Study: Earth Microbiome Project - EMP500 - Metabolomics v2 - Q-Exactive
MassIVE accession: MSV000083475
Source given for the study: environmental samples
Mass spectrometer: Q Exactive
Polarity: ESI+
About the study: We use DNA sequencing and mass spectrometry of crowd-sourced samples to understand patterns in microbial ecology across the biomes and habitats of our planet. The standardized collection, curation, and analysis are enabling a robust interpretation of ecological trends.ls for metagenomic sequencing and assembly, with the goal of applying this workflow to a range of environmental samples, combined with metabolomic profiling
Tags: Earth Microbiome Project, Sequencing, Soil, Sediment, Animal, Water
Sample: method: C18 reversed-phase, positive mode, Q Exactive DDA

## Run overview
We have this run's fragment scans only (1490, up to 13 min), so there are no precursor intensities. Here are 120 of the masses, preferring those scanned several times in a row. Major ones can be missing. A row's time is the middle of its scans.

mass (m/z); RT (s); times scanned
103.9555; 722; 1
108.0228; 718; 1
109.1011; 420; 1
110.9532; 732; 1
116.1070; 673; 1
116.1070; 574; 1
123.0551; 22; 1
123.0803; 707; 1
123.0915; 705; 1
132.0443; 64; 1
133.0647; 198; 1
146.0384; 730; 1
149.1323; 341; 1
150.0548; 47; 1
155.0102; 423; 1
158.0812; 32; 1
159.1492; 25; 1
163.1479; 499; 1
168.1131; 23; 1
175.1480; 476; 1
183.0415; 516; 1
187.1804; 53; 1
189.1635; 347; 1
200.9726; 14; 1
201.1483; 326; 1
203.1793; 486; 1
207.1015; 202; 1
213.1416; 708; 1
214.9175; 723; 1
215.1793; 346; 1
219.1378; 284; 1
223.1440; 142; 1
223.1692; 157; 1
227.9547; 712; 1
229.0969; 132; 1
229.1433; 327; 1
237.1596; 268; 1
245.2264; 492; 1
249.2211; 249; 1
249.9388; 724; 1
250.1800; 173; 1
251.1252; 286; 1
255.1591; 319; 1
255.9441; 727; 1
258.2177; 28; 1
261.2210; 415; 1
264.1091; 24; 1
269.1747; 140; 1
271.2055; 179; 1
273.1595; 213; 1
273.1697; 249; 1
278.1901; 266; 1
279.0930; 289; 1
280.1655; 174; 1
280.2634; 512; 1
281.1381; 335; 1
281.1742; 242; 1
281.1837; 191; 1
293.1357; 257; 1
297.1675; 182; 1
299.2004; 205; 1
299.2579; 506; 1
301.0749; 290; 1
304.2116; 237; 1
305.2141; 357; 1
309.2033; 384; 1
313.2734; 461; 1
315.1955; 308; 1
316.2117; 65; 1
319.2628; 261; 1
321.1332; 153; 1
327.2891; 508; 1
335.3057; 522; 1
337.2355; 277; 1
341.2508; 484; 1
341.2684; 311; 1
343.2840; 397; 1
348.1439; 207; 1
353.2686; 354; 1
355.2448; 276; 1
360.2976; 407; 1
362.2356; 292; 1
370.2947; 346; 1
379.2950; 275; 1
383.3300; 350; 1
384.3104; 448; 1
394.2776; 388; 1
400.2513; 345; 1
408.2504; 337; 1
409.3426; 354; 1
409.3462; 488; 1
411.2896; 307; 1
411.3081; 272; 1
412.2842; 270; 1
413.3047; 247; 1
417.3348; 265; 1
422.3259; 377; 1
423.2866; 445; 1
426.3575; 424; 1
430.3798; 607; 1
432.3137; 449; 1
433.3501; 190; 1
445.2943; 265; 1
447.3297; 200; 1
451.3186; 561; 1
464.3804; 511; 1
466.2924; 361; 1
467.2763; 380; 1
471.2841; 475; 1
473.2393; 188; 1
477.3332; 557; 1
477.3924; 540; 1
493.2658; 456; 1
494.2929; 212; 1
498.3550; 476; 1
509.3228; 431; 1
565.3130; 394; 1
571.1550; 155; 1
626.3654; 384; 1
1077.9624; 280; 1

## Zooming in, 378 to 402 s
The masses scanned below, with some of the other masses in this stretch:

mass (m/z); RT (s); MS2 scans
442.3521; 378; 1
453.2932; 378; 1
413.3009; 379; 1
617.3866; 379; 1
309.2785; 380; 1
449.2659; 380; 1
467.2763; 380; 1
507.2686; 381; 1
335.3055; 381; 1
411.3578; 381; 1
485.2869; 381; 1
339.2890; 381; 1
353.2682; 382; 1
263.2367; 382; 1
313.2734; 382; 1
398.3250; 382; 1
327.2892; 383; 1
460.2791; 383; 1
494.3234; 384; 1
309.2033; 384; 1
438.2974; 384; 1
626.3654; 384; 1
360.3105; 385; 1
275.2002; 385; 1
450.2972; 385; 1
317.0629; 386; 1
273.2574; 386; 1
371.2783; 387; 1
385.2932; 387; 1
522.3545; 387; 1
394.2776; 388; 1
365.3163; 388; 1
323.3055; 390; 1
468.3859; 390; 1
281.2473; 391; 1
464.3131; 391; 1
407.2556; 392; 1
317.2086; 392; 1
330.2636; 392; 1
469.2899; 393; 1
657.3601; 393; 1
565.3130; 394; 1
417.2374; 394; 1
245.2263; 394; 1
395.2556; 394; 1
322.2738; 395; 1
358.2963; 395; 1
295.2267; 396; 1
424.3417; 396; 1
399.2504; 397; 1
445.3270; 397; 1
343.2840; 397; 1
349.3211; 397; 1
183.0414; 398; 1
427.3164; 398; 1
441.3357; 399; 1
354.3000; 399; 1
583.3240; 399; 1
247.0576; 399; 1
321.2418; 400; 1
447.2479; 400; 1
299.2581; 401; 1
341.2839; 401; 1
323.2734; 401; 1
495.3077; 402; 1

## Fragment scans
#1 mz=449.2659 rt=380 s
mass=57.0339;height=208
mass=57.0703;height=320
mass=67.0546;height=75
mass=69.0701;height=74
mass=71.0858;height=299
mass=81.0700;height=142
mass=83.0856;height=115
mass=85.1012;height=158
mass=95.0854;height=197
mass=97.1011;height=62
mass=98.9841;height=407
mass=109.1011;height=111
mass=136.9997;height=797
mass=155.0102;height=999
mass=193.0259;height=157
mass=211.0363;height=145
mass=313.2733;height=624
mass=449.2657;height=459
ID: Small ions: 109.1011 C8H13+, 97.1011 C7H13+, 95.0854 C7H11+, 85.1012 C6H13+, 83.0856 C6H11+, 81.0700 C6H9+, 71.0858 C5H11+, 69.0701 C5H9+, 67.0546 C5H7+, 57.0703 C4H9+, 57.0339 C3H5O+. Ranked ion formulas (unconfirmed): C22H42O7P+, score 0.42. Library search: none.

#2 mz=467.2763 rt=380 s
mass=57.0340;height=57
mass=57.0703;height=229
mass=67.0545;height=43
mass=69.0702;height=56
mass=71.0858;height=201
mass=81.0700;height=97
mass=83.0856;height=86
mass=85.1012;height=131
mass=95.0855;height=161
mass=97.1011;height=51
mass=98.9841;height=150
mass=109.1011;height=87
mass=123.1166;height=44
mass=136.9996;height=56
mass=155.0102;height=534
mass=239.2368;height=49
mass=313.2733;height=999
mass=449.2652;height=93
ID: Best ion formula, uncertain: C22H44O8P+. (p = 0.68).
Peaks: 57.0340 C3H5O+; 57.0703 C4H9+; 67.0545 C5H7+; 69.0702 C5H9+; 71.0858 C5H11+; 81.0700 C6H9+; 83.0856 C6H11+; 85.1012 C6H13+; 95.0855 C7H11+; 97.1011 C7H13+; 98.9841 H4O4P+; 109.1011 C8H13+; 123.1166 C9H15+; 136.9996 C3H6O4P+; 155.0102 C3H8O5P+; 239.2368 C16H31O+; 313.2733 C19H37O3+ loss of C3H7O5P; 449.2652 C22H42O7P+ loss of H2O

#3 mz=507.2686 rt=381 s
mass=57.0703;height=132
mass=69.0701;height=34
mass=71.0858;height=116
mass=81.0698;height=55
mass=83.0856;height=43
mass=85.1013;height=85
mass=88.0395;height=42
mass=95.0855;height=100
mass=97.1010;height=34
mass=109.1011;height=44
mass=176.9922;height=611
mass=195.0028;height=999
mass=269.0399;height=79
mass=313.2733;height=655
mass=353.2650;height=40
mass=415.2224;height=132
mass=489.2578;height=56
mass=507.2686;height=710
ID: [M+Na]+ of LPG 16:0, C22H45O9P. (p = 0.92).
Peaks: 57.0703 C4H9+; 71.0858 C5H11+; 81.0698 C6H9+; 83.0856 C6H11+; 85.1013 C6H13+; 95.0855 C7H11+; 109.1011 C8H13+; 176.9922 C3H7NaO5P+; 195.0028 C3H9NaO6P+; 269.0399 C6H15NaO8P+; 313.2733 C19H37O3+ loss of C3H8NaO6P; 415.2224 C19H37NaO6P+ loss of C3H8O3; 489.2578 C22H43NaO8P+ loss of H2O; 507.2686 C22H45NaO9P+ precursor

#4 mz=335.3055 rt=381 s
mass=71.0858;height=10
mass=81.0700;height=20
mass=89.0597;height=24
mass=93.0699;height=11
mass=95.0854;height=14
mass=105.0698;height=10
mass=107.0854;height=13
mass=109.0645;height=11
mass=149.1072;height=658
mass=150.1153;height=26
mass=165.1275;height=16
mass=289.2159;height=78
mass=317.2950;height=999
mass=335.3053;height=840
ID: Composition C21H39N2O+; not identified further. (p = 0.99).
Peaks: 149.1072 C9H13N2+ loss of C12H26O; 317.2950 C21H37N2+ loss of H2O; 335.3053 C21H39N2O+ precursor

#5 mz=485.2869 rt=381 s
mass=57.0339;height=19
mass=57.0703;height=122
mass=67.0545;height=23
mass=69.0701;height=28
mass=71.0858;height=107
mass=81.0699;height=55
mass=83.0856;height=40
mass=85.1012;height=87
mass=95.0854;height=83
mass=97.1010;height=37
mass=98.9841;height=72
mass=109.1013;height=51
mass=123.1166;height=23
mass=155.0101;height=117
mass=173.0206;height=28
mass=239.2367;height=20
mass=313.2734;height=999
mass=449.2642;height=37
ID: Comes out with scan 3, and the two masses fit one molecule, C22H45O9P, as [M+Na]+ there and [M+H]+ here. A weak lead: LPG 16:0, C22H45O9P, [M+H]+. (p = 0.70).
Peaks: 57.0703 C4H9+; 71.0858 C5H11+; 81.0699 C6H9+; 83.0856 C6H11+; 85.1012 C6H13+; 95.0854 C7H11+; 98.9841 H4O4P+; 109.1013 C8H13+; 155.0101 C3H8O5P+; 313.2734 C19H37O3+ loss of C3H9O6P

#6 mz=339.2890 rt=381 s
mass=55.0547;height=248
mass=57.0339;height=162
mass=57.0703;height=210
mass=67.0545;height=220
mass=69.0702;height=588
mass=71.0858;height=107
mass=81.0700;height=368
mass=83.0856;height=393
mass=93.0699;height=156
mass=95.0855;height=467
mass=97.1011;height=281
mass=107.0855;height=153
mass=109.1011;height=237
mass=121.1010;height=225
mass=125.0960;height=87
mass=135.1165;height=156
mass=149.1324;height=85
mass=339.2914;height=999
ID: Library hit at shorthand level: MG 18:1 | C21H40O4 | [M+H-H2O]+. The chain is known only by its carbons and double bonds.
Peaks: 55.0547 C4H7+; 57.0339 C3H5O+; 57.0703 C4H9+; 67.0545 C5H7+; 69.0702 C5H9+; 71.0858 C5H11+; 81.0700 C6H9+; 83.0856 C6H11+; 93.0699 C7H9+; 95.0855 C7H11+; 97.1011 C7H13+; 107.0855 C8H11+; 109.1011 C8H13+; 125.0960 C8H13O+; 135.1165 C10H15+; 149.1324 C11H17+ loss of C10H22O3; 339.2914 C21H39O3+ precursor

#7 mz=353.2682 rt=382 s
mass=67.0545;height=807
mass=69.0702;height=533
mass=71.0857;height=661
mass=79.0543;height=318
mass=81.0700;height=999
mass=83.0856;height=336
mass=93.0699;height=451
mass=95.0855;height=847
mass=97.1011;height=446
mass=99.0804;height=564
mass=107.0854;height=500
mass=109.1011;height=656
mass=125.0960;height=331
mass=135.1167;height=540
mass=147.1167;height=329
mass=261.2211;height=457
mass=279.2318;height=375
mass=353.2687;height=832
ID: A weak lead: MG 18:3, C21H36O4, [M+H]+. (p = 0.56).
Peaks: 67.0545 C5H7+; 69.0702 C5H9+; 71.0857 C5H11+; 79.0543 C6H7+; 81.0700 C6H9+; 83.0856 C6H11+; 93.0699 C7H9+; 95.0855 C7H11+; 97.1011 C7H13+; 99.0804 C6H11O+; 107.0854 C8H11+; 109.1011 C8H13+; 125.0960 C8H13O+; 135.1167 C10H15+; 147.1167 C11H15+; 261.2211 C18H29O+ loss of C3H8O3; 279.2318 C18H31O2+ loss of C3H6O2; 353.2687 C21H37O4+ precursor

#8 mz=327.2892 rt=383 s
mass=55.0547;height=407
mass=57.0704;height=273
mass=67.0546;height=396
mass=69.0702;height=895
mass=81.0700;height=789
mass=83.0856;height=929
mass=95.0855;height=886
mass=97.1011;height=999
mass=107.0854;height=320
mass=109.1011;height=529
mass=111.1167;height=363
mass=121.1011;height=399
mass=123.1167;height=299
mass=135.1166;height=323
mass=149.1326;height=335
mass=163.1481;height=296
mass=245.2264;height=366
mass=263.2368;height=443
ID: Level 3: related to FA 18:2 ethyl ester, with +H2O (+18.0106 Da). 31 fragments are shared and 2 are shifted. That gives C20H39O3+. Most simply water added: a hydrated form, or a less dehydrated ion of the same compound, position undetermined. The link is tentative.
Peaks: 81.0700 C6H9+; 83.0856 C6H11+; 95.0855 C7H11+; 97.1011 C7H13+; 107.0854 C8H11+; 109.1011 C8H13+; 111.1167 C8H15+; 123.1167 C9H15+; 135.1166 C10H15+; 149.1326 C11H17+; 163.1481 C12H19+; 245.2264 C18H29+; 263.2368 C18H31O+

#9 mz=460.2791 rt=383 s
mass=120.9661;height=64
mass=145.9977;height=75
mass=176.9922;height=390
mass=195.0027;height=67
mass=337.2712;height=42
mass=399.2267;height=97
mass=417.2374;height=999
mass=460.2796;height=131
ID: A weak lead: LPE O-16:1, C21H44NO6P, [M+Na]+. (p = 0.54).
Peaks: 145.9977 C2H6NNaO3P+; 176.9922 C3H7NaO5P+; 195.0027 C3H9NaO6P+; 337.2712 C19H38NaO3+ loss of C2H6NO3P; 399.2267 C19H37NaO5P+ loss of C2H7NO; 417.2374 C19H39NaO6P+ loss of C2H5N; 460.2796 C21H44NNaO6P+ precursor

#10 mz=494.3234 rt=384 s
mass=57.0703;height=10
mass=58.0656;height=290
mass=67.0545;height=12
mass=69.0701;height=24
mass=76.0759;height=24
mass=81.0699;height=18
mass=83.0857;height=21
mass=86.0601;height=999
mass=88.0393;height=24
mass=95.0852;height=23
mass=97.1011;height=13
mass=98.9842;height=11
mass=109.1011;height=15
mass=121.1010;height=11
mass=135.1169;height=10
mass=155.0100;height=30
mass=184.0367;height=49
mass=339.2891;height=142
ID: Best ion formula, uncertain: C24H49NO7P+. (p = 0.61).
Peaks: 58.0656 C3H8N+; 86.0601 C4H8NO+; 184.0367 C4H11NO5P+; 339.2891 C21H39O3+ loss of C3H10NO4P

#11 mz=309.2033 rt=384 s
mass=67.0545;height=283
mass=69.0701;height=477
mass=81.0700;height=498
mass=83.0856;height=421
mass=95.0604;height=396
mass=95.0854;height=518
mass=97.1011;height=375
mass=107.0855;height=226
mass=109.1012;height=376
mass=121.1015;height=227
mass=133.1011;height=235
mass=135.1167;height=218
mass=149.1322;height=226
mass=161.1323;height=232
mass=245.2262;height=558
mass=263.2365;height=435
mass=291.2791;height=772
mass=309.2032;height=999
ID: Likely formula C16H30O4 ([M+Na]+, ion C16H30NaO4+). (p = 0.71).
Peaks: 67.0545 C5H7+; 69.0701 C5H9+; 81.0700 C6H9+; 83.0856 C6H11+; 95.0854 C7H11+; 97.1011 C7H13+; 107.0855 C8H11+; 109.1012 C8H13+; 133.1011 C10H13+; 135.1167 C10H15+; 149.1322 C11H17+; 161.1323 C12H17+; 309.2032 C16H30NaO4+ precursor

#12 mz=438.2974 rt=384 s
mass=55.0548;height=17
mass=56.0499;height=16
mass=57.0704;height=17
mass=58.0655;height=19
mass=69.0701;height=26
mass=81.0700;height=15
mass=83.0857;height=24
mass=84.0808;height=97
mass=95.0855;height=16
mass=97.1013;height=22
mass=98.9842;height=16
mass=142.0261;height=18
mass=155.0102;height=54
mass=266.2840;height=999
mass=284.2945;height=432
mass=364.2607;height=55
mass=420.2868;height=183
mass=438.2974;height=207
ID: Appears at about the same time as scan 9, and together they fit one molecule, C21H44NO6P, as [M+Na]+ there and [M+H]+ here. Lipid LPE O-16:1 (C21H44NO6P, [M+H]+), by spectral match.
Peaks: 81.0700 C6H9+; 83.0857 C6H11+; 84.0808 C5H10N+; 95.0855 C7H11+; 97.1013 C7H13+; 98.9842 H4O4P+; 142.0261 C2H9NO4P+; 155.0102 C3H8O5P+; 266.2840 C18H36N+ loss of C3H9O6P; 284.2945 C18H38NO+ loss of C3H7O5P; 364.2607 C18H39NO4P+ loss of C3H6O2; 420.2868 C21H43NO5P+ loss of H2O; 438.2974 C21H45NO6P+ precursor

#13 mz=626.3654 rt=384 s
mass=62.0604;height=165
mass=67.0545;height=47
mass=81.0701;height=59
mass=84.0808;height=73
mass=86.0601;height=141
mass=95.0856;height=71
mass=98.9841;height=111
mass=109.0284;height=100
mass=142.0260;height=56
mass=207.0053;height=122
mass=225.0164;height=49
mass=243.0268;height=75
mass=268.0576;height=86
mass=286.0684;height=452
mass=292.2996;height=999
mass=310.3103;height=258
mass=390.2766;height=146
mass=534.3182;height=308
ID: Best ion formula, uncertain: C29H57NO11P+. (p = 0.57).
Peaks: 62.0604 C2H8NO+; 67.0545 C5H7+; 81.0701 C6H9+; 84.0808 C5H10N+; 86.0601 C4H8NO+; 95.0856 C7H11+; 98.9841 H4O4P+; 109.0284 C6H5O2+; 142.0260 C2H9NO4P+; 207.0053 C6H8O6P+; 225.0164 C6H10O7P+; 243.0268 C6H12O8P+; 268.0576 C8H15NO7P+; 286.0684 C8H17NO8P+; 292.2996 C20H38N+; 310.3103 C20H40NO+; 390.2766 C20H41NO4P+; 534.3182 C26H49NO8P+ loss of C3H8O3

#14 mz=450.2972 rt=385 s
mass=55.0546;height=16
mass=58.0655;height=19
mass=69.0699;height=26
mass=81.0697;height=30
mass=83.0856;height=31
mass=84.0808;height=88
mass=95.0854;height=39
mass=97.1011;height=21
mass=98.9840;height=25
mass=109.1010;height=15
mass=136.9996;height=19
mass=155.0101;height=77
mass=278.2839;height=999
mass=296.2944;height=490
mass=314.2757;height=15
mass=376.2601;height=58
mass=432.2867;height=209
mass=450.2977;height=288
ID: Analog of LPE O-16:1; mass difference +12.0000, +C. 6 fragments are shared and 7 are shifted. Likely C22H44NO6P, observed as [M+H]+.
Peaks: 81.0697 C6H9+; 83.0856 C6H11+; 84.0808 C5H10N+; 95.0854 C7H11+; 97.1011 C7H13+; 98.9840 H4O4P+; 109.1010 C8H13+; 155.0101 C3H8O5P+; 278.2839 C19H36N+ loss of C3H9O6P; 296.2944 C19H38NO+ loss of C3H7O5P; 376.2601 C19H39NO4P+ loss of C3H6O2; 432.2867 C22H43NO5P+ loss of H2O; 450.2977 C22H45NO6P+ precursor

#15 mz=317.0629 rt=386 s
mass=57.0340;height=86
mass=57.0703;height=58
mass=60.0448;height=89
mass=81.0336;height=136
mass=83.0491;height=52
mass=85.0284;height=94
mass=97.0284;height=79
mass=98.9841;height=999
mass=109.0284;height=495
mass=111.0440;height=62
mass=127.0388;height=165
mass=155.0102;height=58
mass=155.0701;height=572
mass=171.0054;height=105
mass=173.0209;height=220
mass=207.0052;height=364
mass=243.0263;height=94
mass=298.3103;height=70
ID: Composition C9H18O10P+; not identified further. (p = 1.00).
Peaks: 57.0340 C3H5O+; 57.0703 C4H9+; 81.0336 C5H5O+; 83.0491 C5H7O+; 85.0284 C4H5O2+; 97.0284 C5H5O2+; 98.9841 H4O4P+; 109.0284 C6H5O2+; 111.0440 C6H7O2+; 127.0388 C6H7O3+; 155.0102 C3H8O5P+ loss of C6H10O5; 155.0701 C8H11O3+; 171.0054 C3H8O6P+ loss of C6H10O4; 173.0209 C3H10O6P+ loss of C6H8O4; 207.0052 C6H8O6P+; 243.0263 C6H12O8P+ loss of C3H6O2

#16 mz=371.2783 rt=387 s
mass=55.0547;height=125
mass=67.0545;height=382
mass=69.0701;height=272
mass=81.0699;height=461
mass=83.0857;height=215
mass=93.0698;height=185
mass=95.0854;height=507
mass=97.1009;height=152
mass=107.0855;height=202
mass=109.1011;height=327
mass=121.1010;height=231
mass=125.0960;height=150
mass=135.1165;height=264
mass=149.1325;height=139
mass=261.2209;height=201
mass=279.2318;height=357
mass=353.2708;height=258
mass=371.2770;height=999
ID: Composition C21H39O5+; not identified further. (p = 0.99).
Peaks: 55.0547 C4H7+; 67.0545 C5H7+; 69.0701 C5H9+; 81.0699 C6H9+; 83.0857 C6H11+; 93.0698 C7H9+; 95.0854 C7H11+; 97.1009 C7H13+; 107.0855 C8H11+; 109.1011 C8H13+; 125.0960 C8H13O+; 135.1165 C10H15+; 149.1325 C11H17+; 261.2209 C18H29O+; 279.2318 C18H31O2+ loss of C3H8O3; 371.2770 C21H39O5+ precursor

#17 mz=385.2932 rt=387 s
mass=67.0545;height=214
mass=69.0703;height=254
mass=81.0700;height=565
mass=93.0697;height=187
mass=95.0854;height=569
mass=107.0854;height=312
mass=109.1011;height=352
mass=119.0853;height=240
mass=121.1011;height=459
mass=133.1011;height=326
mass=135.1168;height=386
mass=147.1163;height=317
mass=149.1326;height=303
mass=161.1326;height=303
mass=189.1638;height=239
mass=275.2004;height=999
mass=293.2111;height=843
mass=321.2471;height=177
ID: Small ions: 161.1326 C12H17+, 149.1326 C11H17+, 147.1163 C11H15+, 135.1168 C10H15+, 133.1011 C10H13+, 119.0853 C9H11+, 109.1011 C8H13+, 107.0854 C8H11+, 95.0854 C7H11+, 93.0697 C7H9+, 81.0700 C6H9+, 69.0703 C5H9+, 67.0545 C5H7+. No confident formula. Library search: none. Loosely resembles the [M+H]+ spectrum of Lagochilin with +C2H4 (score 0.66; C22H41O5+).

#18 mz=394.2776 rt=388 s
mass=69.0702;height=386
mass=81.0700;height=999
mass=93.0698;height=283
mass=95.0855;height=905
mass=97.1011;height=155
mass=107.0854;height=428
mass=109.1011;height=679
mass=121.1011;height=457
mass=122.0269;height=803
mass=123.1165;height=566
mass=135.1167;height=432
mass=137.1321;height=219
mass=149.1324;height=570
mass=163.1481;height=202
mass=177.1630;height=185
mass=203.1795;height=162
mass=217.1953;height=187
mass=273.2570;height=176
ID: [M+H]+ of C23H39NO2S; best candidate, uncertain: S-geranylgeranyl-cysteine, CC(C)=CCCC(C)=CCCC(C)=CCCC(C)=CCSCC(N)C(=O)O. (p = 0.59).
Peaks: 69.0702 C5H9+; 81.0700 C6H9+; 93.0698 C7H9+; 95.0855 C7H11+; 97.1011 C7H13+; 107.0854 C8H11+; 109.1011 C8H13+; 122.0269 C3H8NO2S+; 123.1165 C9H15+; 135.1167 C10H15+; 137.1321 C10H17+; 149.1324 C11H17+; 163.1481 C12H19+; 177.1630 C13H21+; 203.1795 C15H23+ loss of C8H17NO2S; 217.1953 C16H25+ loss of C7H15NO2S; 273.2570 C20H33+ loss of C3H7NO2S
Possible structures for C23H39NO2S [M+H]+ (probability): S-geranylgeranyl-cysteine, CC(C)=CCCC(C)=CCCC(C)=CCCC(C)=CCSCC(N)C(=O)O 0.59; CC(C)=CCCC(C)=CCC(C=C(C)CCC=C(C)C)SCC(N)C(=O)O 0.06; CC(C)=CCCC(C)=CCCC(C)=CCCC(C)=CCNC(CS)C(=O)O 0.05; CC(C)=CCCC(C)=CCCC(C)=CCCC(C)=CCOC(=O)C(N)CS 0.03; not listed 0.27

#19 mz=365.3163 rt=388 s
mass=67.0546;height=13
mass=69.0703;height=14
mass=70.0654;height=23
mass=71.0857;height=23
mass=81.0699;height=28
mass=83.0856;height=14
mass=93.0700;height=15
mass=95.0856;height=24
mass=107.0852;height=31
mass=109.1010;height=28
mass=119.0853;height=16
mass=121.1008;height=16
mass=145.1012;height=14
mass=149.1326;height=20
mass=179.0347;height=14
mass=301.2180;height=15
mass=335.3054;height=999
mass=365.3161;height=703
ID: Composition C22H41N2O2+; not identified further. (p = 0.96).
Peaks: 335.3054 C21H39N2O+ loss of CH2O; 365.3161 C22H41N2O2+ precursor

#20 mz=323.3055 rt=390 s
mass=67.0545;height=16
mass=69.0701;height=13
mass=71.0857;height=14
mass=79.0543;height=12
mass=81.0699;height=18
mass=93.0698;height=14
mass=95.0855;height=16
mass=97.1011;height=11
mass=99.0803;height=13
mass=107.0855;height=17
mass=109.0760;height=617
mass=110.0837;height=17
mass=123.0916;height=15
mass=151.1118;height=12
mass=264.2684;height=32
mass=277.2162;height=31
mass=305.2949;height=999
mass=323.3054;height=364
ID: Composition C20H39N2O+; not identified further. (p = 0.99).
Peaks: 109.0760 C6H9N2+; 305.2949 C20H37N2+ loss of H2O; 323.3054 C20H39N2O+ precursor

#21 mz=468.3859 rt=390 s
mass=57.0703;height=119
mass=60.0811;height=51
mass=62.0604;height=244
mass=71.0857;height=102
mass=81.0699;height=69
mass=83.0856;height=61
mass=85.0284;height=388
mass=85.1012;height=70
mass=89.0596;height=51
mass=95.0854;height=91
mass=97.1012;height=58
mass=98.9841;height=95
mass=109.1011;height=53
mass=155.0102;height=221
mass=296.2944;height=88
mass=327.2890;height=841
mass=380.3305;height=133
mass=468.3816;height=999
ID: Small ions: 109.1011 C8H13+, 97.1012 C7H13+, 95.0854 C7H11+, 89.0596 C4H9O2+, 85.1012 C6H13+, 85.0284 C4H5O2+, 83.0856 C6H11+, 81.0699 C6H9+, 71.0857 C5H11+, 62.0604 C2H8NO+, 60.0811 C3H10N+, 57.0703 C4H9+. Possible markers: 85.0284 (the acylcarnitine marker). No confident formula. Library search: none.

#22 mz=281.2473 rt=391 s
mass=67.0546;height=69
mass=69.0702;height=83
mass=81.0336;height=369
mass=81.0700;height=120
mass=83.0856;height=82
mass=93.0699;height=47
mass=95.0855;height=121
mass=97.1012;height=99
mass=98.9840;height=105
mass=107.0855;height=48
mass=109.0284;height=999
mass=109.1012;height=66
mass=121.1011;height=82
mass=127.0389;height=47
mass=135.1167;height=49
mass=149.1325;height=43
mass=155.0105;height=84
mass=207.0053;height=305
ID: Composition C18H33O2+; not identified further. A better scan would help confirm this.

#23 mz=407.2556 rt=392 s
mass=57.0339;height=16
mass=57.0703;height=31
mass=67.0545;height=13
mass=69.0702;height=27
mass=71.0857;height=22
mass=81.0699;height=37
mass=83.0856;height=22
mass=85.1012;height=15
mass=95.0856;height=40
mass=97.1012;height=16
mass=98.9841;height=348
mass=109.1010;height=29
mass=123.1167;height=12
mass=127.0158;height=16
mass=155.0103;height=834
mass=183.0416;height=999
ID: Composition C20H40O6P+; not identified further. A better scan would help confirm this. (p = 0.91).
Peaks: 98.9841 H4O4P+; 155.0103 C3H8O5P+; 183.0416 C5H12O5P+

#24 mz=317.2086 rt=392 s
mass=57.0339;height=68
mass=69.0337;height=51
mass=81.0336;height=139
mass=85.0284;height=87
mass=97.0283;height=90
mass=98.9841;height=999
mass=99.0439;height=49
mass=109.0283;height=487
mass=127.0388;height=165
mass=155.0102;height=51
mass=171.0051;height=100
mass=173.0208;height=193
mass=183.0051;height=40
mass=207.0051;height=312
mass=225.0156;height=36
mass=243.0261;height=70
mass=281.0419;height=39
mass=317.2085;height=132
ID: Likely formula C18H30O3 ([M+Na]+, ion C18H30NaO3+). A better scan would help confirm this. (p = 0.72).
Peaks: 57.0339 C3H5O+; 69.0337 C4H5O+; 81.0336 C5H5O+; 85.0284 C4H5O2+; 97.0283 C5H5O2+; 99.0439 C5H7O2+; 109.0283 C6H5O2+; 127.0388 C6H7O3+ loss of C12H23Na; 317.2085 C18H30NaO3+ precursor

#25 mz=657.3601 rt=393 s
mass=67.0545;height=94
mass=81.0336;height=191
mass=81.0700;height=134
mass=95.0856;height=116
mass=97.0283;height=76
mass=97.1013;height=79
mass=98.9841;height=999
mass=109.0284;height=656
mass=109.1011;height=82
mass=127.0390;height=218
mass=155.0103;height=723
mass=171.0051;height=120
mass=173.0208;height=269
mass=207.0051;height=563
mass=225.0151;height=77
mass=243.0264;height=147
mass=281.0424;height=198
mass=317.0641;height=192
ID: Small ions: 127.0390 C6H7O3+, 109.1011 C8H13+, 109.0284 C6H5O2+, 97.1013 C7H13+, 97.0283 C5H5O2+, 95.0856 C7H11+, 81.0700 C6H9+, 81.0336 C5H5O+, 67.0545 C5H7+. Ranked ion formulas (unconfirmed): C32H58KO11+, score 0.21; C35H54NaO10+, score 0.14. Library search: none.

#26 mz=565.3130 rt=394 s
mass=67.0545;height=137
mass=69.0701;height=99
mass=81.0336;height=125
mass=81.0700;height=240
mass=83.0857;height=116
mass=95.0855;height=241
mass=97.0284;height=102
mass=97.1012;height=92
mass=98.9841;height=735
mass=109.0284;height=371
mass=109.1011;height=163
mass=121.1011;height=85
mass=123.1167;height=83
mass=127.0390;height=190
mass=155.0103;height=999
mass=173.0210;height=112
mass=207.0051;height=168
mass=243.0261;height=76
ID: Best ion formula, uncertain: C27H50O10P+. (p = 0.74). Likely class: Glycerophospholipids.
Peaks: 67.0545 C5H7+; 69.0701 C5H9+; 81.0336 C5H5O+; 81.0700 C6H9+; 83.0857 C6H11+; 95.0855 C7H11+; 97.0284 C5H5O2+; 97.1012 C7H13+; 98.9841 H4O4P+; 109.0284 C6H5O2+; 109.1011 C8H13+; 123.1167 C9H15+; 127.0390 C6H7O3+; 155.0103 C3H8O5P+; 173.0210 C3H10O6P+; 207.0051 C6H8O6P+; 243.0261 C6H12O8P+

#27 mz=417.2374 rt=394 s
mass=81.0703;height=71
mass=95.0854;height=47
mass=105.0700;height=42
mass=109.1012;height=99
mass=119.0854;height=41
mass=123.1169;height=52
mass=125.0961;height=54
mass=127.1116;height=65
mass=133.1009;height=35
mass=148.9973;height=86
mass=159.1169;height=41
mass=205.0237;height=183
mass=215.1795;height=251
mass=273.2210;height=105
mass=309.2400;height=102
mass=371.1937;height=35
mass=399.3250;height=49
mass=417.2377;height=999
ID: Likely formula C19H39O6P ([M+Na]+, ion C19H39NaO6P+). A better scan would help confirm this. (p = 0.78).
Peaks: 81.0703 C6H9+; 95.0854 C7H11+; 105.0700 C8H9+; 109.1012 C8H13+; 119.0854 C9H11+; 123.1169 C9H15+; 125.0961 C8H13O+; 127.1116 C8H15O+; 133.1009 C10H13+; 148.9973 C2H7NaO4P+; 159.1169 C12H15+; 205.0237 C5H11NaO5P+; 215.1795 C16H23+; 309.2400 C17H34NaO3+ loss of C2H5O3P; 417.2377 C19H39NaO6P+ precursor

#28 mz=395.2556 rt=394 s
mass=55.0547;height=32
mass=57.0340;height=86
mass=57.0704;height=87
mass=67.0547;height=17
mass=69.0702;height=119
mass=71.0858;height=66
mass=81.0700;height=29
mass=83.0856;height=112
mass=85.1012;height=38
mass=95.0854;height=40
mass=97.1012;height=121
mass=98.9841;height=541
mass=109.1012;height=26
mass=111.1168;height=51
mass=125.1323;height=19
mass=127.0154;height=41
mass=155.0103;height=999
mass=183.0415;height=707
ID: Comes out with scan 27, and together they fit one molecule, C19H39O6P, as [M+Na]+ there and [M+H]+ here. A weak lead: LPA O-16:1, C19H39O6P, [M+H]+. (p = 0.57).
Peaks: 57.0340 C3H5O+; 57.0704 C4H9+; 69.0702 C5H9+; 71.0858 C5H11+; 83.0856 C6H11+; 95.0854 C7H11+; 97.1012 C7H13+; 98.9841 H4O4P+; 111.1168 C8H15+; 127.0154 C2H8O4P+; 155.0103 C3H8O5P+; 183.0415 C5H12O5P+

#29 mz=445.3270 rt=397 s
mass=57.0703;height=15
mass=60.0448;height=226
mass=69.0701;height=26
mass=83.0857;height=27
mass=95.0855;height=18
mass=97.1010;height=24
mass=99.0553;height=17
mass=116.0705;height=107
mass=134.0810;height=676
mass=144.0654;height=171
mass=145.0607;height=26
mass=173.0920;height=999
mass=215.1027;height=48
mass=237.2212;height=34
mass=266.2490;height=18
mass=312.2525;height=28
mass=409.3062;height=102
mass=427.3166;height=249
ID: Likely formula C23H44N2O6 ([M+H]+, ion C23H45N2O6+). (p = 1.00).
Peaks: 60.0448 C2H6NO+; 116.0705 C5H10NO2+; 134.0810 C5H12NO3+; 144.0654 C6H10NO3+; 173.0920 C7H13N2O3+; 215.1027 C9H15N2O4+; 409.3062 C23H41N2O4+ loss of 2 H2O; 427.3166 C23H43N2O5+ loss of H2O

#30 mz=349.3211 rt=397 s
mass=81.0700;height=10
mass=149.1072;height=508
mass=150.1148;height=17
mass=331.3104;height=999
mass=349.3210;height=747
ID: Likely formula C22H40N2O ([M+H]+, ion C22H41N2O+). (p = 0.87).
Peaks: 149.1072 C9H13N2+; 331.3104 C22H39N2+ loss of H2O; 349.3210 C22H41N2O+ precursor

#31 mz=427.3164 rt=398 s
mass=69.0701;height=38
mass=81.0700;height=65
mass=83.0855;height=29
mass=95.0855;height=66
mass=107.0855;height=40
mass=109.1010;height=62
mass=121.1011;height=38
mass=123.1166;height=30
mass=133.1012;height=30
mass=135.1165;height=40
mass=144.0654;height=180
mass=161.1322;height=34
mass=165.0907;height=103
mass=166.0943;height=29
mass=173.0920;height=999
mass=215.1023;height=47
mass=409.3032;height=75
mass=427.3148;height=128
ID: Appears at about the same time as scan 29, and together they fit one molecule, C23H44N2O6, as [M+H]+ there and [M+H-H2O]+ here. So this ion is probably C23H43N2O5+.
Peaks: 81.0700 C6H9+; 95.0855 C7H11+; 109.1010 C8H13+; 135.1165 C10H15+; 144.0654 C6H10NO3+; 165.0907 C10H13O2+; 173.0920 C7H13N2O3+; 215.1023 C9H15N2O4+; 427.3148 C23H43N2O5+ precursor

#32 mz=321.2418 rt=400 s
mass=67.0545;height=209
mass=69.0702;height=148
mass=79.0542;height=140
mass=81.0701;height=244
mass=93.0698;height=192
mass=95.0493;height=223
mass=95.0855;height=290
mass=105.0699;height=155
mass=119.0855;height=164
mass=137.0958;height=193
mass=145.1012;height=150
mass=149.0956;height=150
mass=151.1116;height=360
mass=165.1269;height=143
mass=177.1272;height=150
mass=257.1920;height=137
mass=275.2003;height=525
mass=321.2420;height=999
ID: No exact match. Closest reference: FA 18:3;O2 ([M+H-H2O]+ 293.2111), shifted by +28.0313 (+C2H4). 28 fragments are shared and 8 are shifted. That gives C20H33O3+. Probably C2H4 more (chain two carbons longer, or two methyls); the site is not known. Treat the relationship as a lead only.
Peaks: 67.0545 C5H7+; 69.0702 C5H9+; 79.0542 C6H7+; 81.0701 C6H9+; 93.0698 C7H9+; 95.0493 C6H7O+; 95.0855 C7H11+; 105.0699 C8H9+; 119.0855 C9H11+; 137.0958 C9H13O+ loss of C11H20O2; 145.1012 C11H13+ loss of C9H20O3; 149.0956 C10H13O+ loss of C10H20O2; 151.1116 C10H15O+ loss of C10H18O2; 165.1269 C11H17O+ loss of C9H16O2; 177.1272 C12H17O+ loss of C8H16O2; 275.2003 C18H27O2+ loss of C2H6O; 321.2420 C20H33O3+ precursor

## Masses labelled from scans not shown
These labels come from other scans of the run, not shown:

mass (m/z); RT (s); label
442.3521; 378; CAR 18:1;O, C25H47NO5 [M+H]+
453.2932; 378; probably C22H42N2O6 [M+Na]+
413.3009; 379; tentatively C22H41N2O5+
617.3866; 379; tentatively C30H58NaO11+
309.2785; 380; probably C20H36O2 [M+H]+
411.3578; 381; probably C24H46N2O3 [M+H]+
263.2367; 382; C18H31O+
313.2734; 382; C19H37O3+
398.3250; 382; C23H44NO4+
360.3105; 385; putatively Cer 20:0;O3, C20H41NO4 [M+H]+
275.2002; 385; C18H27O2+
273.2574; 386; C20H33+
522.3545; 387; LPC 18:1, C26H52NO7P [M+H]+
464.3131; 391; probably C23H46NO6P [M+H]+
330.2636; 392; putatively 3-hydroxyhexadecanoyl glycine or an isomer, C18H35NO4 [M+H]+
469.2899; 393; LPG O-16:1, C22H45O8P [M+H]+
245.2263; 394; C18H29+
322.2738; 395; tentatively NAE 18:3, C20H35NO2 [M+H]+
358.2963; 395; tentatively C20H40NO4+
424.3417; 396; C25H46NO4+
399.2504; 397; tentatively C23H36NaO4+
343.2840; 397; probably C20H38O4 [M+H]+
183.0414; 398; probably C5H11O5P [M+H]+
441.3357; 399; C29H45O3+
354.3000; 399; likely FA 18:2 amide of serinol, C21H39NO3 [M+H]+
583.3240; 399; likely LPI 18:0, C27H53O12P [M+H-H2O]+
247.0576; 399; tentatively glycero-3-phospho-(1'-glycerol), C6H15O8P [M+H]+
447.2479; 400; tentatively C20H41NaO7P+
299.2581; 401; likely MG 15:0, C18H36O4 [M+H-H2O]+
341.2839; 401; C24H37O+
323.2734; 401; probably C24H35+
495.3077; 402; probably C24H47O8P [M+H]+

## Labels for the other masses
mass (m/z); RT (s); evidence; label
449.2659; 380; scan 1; unassigned
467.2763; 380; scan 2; tentatively C22H44O8P+
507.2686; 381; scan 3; LPG 16:0, C22H45O9P [M+Na]+
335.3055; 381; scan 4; C21H39N2O+
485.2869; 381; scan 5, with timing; probably [M+H]+ of the molecule that gives 507.2686 (LPG 16:0)
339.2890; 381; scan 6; putatively MG 18:1, C21H40O4 [M+H-H2O]+
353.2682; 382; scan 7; tentatively MG 18:3, C21H36O4 [M+H]+
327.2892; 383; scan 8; C20H39O3+
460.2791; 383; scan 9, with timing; probably [M+Na]+ of the molecule that gives 438.2974 (putatively LPE O-16:1)
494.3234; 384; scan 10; tentatively C24H49NO7P+
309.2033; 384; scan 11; probably C16H30O4 [M+Na]+
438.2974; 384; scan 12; putatively LPE O-16:1, C21H44NO6P [M+H]+
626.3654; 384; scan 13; tentatively C29H57NO11P+
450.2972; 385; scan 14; probably C22H44NO6P [M+H]+
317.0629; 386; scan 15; C9H18O10P+
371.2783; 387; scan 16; C21H39O5+
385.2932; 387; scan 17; unassigned
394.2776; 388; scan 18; tentatively S-geranylgeranyl-cysteine, C23H39NO2S [M+H]+
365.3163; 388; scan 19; C22H41N2O2+
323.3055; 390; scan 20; C20H39N2O+
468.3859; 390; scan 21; unassigned
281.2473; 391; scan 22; probably C18H33O2+
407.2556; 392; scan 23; probably C20H40O6P+
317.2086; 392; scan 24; probably C18H30O3 [M+Na]+
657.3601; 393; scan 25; unassigned
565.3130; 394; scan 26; tentatively C27H50O10P+
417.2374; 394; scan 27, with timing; probably [M+Na]+ of the molecule that gives 395.2556 (tentatively LPA O-16:1)
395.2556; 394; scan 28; tentatively LPA O-16:1, C19H39O6P [M+H]+
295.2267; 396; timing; probably [M+H]+ of the molecule that gives 317.2086 (C18H30O3)
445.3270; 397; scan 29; probably C23H44N2O6 [M+H]+
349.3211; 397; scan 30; probably C22H40N2O [M+H]+
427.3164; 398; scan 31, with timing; probably [M+H-H2O]+ of the molecule that gives 445.3270 (C23H44N2O6)
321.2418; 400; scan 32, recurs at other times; C20H33O3+ (perhaps background, or a peak's tail)

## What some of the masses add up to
- At 381 s, 2 masses probably come from one molecule, LPG 16:0 (C22H45O9P): 507.2686 [M+Na]+ and 485.2869 [M+H]+.
- At 384 s, 2 masses probably come from one molecule, putatively LPE O-16:1 (C21H44NO6P): 438.2974 [M+H]+ and 460.2791 [M+Na]+.
- At 392 s, 2 masses probably come from one molecule, C18H30O3: 317.2086 [M+Na]+ and 295.2267 [M+H]+.
- At 394 s, 2 masses probably come from one molecule, tentatively LPA O-16:1 (C19H39O6P): 395.2556 [M+H]+ and 417.2374 [M+Na]+.
- At 397 s, 2 masses probably come from one molecule, C23H44N2O6: 445.3270 [M+H]+ and 427.3164 [M+H-H2O]+.